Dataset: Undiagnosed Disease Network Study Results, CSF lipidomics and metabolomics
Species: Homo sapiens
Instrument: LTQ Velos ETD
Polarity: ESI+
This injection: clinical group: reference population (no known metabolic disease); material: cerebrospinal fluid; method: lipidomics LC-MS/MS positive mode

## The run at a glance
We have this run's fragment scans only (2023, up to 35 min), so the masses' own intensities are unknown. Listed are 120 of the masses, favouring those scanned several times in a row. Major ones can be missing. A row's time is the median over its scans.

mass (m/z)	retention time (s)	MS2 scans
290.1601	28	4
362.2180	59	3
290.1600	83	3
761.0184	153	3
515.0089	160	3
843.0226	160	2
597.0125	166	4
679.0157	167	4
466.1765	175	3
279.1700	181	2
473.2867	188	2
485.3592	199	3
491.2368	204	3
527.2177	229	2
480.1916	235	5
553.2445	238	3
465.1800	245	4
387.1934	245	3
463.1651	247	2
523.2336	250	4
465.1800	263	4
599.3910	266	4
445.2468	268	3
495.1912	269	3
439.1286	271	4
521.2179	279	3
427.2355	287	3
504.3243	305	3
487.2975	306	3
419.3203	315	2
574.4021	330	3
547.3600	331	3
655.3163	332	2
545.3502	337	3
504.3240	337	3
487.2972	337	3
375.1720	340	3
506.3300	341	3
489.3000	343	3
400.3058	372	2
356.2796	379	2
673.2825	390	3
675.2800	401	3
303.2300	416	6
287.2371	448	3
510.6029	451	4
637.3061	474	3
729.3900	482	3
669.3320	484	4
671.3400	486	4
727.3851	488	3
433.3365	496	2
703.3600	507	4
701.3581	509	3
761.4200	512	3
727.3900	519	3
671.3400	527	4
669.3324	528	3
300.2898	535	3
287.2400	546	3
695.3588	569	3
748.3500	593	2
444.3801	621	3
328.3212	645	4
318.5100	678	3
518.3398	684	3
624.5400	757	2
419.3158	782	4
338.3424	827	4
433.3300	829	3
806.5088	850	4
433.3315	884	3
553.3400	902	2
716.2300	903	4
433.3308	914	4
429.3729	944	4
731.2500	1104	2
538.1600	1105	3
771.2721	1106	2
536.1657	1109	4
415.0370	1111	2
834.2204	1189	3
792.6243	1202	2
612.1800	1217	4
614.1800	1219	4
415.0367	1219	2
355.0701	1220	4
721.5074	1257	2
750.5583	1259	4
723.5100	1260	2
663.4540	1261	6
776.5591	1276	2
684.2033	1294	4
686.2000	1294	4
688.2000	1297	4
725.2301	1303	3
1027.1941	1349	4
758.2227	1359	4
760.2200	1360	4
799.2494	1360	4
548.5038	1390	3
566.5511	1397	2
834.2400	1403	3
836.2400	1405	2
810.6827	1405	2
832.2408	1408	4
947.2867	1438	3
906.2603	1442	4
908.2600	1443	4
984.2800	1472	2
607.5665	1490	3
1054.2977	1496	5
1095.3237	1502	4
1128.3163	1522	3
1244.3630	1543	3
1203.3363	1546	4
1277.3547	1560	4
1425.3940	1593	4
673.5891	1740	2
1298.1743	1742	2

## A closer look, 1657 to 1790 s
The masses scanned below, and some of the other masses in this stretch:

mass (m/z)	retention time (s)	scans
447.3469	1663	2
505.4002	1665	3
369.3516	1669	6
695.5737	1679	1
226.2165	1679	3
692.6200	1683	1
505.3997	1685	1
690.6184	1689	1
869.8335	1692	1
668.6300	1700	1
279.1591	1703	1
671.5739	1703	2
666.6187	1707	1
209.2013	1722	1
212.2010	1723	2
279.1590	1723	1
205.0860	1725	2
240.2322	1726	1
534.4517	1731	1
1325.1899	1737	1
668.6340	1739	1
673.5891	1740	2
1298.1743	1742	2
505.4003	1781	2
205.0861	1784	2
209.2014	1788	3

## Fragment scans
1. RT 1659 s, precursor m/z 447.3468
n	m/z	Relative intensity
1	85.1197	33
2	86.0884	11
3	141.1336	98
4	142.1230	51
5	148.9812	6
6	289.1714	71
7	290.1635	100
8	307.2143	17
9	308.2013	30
Composition C28H47O4+; not identified further. A better scan would help confirm this. Some main peaks are unassigned, so the spectrum may be mixed.

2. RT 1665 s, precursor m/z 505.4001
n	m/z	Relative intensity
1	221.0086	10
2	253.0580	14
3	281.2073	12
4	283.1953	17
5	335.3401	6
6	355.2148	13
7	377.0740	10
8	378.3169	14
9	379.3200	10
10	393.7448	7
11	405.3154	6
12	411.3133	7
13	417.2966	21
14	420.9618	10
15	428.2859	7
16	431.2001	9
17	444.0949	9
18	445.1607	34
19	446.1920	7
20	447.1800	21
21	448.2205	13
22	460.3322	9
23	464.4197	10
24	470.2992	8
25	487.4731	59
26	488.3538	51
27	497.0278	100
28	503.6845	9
Tentative composition C30H53N2O4+. A better scan would help confirm this.

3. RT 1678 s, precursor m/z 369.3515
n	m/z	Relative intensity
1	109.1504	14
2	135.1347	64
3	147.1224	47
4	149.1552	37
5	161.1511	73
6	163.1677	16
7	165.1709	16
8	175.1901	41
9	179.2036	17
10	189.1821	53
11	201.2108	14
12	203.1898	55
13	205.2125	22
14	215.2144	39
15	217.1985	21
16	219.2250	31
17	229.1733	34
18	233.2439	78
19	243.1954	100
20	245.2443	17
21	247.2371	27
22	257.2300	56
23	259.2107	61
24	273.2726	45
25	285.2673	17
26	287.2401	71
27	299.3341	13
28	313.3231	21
Composition C27H45+; not identified further. A better scan would help confirm this. Some main peaks are unassigned, so the spectrum may be mixed.

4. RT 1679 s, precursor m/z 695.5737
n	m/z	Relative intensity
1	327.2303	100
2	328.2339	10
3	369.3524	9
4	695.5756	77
Probably CE 20:4, C47H76O2, as [M+Na]+. Estimated probability 0.80.
Peak formulas, by exact mass: 327.2303 C20H32NaO2+; 369.3524 C27H45+; 695.5756 C47H76NaO2+ (precursor)

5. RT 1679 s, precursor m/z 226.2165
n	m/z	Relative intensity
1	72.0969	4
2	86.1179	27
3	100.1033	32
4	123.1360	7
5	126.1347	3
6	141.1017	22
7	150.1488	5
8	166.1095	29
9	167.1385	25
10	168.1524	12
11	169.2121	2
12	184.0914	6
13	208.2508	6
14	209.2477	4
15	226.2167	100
Tentative composition C14H28NO+. A better scan would help confirm this. Some main peaks are unassigned, so the spectrum may be mixed.

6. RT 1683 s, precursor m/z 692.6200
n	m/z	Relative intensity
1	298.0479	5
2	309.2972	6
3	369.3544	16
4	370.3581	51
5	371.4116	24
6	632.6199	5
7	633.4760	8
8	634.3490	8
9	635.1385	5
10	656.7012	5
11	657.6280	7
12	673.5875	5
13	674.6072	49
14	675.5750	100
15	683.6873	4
Tentative composition C43H82NO5+.

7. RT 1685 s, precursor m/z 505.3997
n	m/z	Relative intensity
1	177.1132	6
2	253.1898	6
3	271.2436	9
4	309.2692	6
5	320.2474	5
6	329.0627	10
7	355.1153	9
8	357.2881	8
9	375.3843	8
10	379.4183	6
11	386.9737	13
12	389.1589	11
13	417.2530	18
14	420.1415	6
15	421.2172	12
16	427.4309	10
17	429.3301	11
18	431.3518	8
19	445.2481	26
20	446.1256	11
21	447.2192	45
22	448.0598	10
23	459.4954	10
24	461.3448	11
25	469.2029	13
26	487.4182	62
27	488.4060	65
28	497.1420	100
Tentative composition C30H53N2O4+. A better scan would help confirm this.

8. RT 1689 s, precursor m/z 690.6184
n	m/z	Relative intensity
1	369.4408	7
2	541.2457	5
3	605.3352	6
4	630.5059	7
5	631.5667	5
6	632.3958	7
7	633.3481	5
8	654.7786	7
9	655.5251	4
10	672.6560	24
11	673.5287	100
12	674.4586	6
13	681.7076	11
Tentative composition C47H80NO2+. A better scan would help confirm this.

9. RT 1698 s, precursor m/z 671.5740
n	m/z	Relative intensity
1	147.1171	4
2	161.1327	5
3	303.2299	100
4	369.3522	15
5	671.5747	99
C45H76O2, [M+Na]+: CE 18:2 or an isomer (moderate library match).
Peak formulas, by exact mass: 161.1327 C12H17+; 303.2299 C18H32NaO2+; 369.3522 C27H45+; 671.5747 C45H76NaO2+ (precursor)

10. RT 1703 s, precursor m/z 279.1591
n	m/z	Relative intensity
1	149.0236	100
Likely formula C16H22O4 ([M+H]+, ion C16H23O4+). Estimated probability 0.83. Class: Benzene and substituted derivatives.
Peak formulas, by exact mass: 149.0236 C8H5O3+

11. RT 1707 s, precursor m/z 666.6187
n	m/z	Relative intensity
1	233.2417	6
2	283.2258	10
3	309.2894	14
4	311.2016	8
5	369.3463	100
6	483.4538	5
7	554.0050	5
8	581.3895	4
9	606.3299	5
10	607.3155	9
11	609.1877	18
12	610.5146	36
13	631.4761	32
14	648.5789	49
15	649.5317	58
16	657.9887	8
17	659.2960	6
Elutes with scan 9, and the two masses fit one molecule, C45H76O2, as [M+Na]+ there and [M+NH4]+ here. That would make the ion C45H80NO2+.

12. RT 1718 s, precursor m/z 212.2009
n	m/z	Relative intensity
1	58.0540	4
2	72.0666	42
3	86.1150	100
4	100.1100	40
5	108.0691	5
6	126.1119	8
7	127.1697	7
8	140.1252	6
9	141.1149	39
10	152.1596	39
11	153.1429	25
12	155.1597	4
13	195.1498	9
Likely formula C13H25NO ([M+H]+, ion C13H26NO+). Some main peaks are unassigned, so the spectrum may be mixed.

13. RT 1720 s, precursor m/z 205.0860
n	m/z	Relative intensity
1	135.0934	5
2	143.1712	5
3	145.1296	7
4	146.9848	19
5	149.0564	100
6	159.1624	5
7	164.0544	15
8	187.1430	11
Tentative composition C12H13O3+. A better scan would help confirm this. Some main peaks are unassigned, so the spectrum may be mixed.

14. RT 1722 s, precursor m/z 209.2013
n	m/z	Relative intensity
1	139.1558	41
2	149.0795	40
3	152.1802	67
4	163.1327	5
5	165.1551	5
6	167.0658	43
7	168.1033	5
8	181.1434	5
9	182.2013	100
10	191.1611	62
Composition C13H25N2+; not identified further. A better scan would help confirm this.

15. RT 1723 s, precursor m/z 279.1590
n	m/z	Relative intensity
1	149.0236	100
Likely formula C16H22O4 ([M+H]+, ion C16H23O4+). Estimated probability 0.84.
Peak formulas, by exact mass: 149.0236 C8H5O3+

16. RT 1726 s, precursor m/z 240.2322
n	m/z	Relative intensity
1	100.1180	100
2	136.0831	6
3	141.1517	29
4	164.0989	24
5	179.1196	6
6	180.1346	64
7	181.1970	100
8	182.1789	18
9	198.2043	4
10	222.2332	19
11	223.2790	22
Tentative composition C15H30NO+. A better scan would help confirm this.

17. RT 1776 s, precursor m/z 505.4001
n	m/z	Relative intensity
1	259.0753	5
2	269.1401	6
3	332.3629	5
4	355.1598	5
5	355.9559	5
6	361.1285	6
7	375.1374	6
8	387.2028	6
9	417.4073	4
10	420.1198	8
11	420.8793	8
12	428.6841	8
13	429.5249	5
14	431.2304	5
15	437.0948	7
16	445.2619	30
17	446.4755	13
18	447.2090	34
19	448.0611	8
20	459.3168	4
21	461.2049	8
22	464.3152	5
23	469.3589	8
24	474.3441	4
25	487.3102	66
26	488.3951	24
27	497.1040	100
Tentative composition C30H53N2O4+. A better scan would help confirm this. Some main peaks are unassigned, so the spectrum may be mixed.

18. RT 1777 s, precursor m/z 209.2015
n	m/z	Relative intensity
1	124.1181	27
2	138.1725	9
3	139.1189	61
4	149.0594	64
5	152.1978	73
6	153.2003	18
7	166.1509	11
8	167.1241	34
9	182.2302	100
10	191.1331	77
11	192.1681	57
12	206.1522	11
Composition C13H25N2+; not identified further. A better scan would help confirm this.

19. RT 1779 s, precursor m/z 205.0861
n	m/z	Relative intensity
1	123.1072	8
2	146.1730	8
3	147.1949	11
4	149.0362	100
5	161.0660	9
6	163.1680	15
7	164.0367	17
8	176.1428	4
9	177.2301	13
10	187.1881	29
Composition C12H13O3+; not identified further. A better scan would help confirm this. Some main peaks are unassigned, so the spectrum may be mixed.

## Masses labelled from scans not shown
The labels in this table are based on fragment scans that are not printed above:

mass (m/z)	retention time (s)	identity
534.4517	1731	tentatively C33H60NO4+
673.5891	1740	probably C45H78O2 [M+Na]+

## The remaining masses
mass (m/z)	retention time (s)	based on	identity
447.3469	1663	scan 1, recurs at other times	probably C28H47O4+ (the spectrum may be mixed) (perhaps background, or a peak's tail)
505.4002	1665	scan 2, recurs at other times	tentatively C30H53N2O4+ (perhaps background, or a peak's tail)
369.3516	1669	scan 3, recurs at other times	probably C27H45+ (the spectrum may be mixed) (perhaps background, or a peak's tail)
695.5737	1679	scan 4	likely CE 20:4, C47H76O2 [M+Na]+
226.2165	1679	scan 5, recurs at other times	tentatively C14H28NO+ (the spectrum may be mixed) (perhaps background, or a peak's tail)
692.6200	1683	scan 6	tentatively C43H82NO5+
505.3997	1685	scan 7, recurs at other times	tentatively C30H53N2O4+ (perhaps background, or a peak's tail)
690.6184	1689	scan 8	tentatively C47H80NO2+
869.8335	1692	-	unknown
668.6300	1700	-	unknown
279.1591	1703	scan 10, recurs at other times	probably C16H22O4 [M+H]+ (perhaps background, or a peak's tail)
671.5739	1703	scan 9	tentatively CE 18:2 or an isomer, C45H76O2 [M+Na]+
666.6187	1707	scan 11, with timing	probably [M+NH4]+ of the molecule that gives 671.5739 (tentatively CE 18:2 or an isomer)
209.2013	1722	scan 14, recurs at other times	probably C13H25N2+ (perhaps background, or a peak's tail)
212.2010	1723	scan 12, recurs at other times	probably C13H25NO [M+H]+ (the spectrum may be mixed) (perhaps background, or a peak's tail)
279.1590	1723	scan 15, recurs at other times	probably C16H22O4 [M+H]+ (perhaps background, or a peak's tail)
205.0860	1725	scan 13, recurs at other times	tentatively C12H13O3+ (the spectrum may be mixed) (perhaps background, or a peak's tail)
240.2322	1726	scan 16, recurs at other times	tentatively C15H30NO+ (perhaps background, or a peak's tail)
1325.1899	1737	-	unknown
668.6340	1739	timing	probably [M+NH4]+ of the molecule that gives 673.5891 (C45H78O2)
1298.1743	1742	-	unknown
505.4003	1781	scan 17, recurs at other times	tentatively C30H53N2O4+ (the spectrum may be mixed) (perhaps background, or a peak's tail)
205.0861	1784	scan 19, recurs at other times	probably C12H13O3+ (the spectrum may be mixed) (perhaps background, or a peak's tail)
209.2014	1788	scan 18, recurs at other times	probably C13H25N2+ (perhaps background, or a peak's tail)

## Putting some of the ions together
- At 1703 s, 2 masses probably come from one molecule, tentatively CE 18:2 or an isomer (C45H76O2): 671.5739 [M+Na]+ and 666.6187 [M+NH4]+.
- At 1740 s, 2 masses probably come from one molecule, C45H78O2: 673.5891 [M+Na]+ and 668.6340 [M+NH4]+.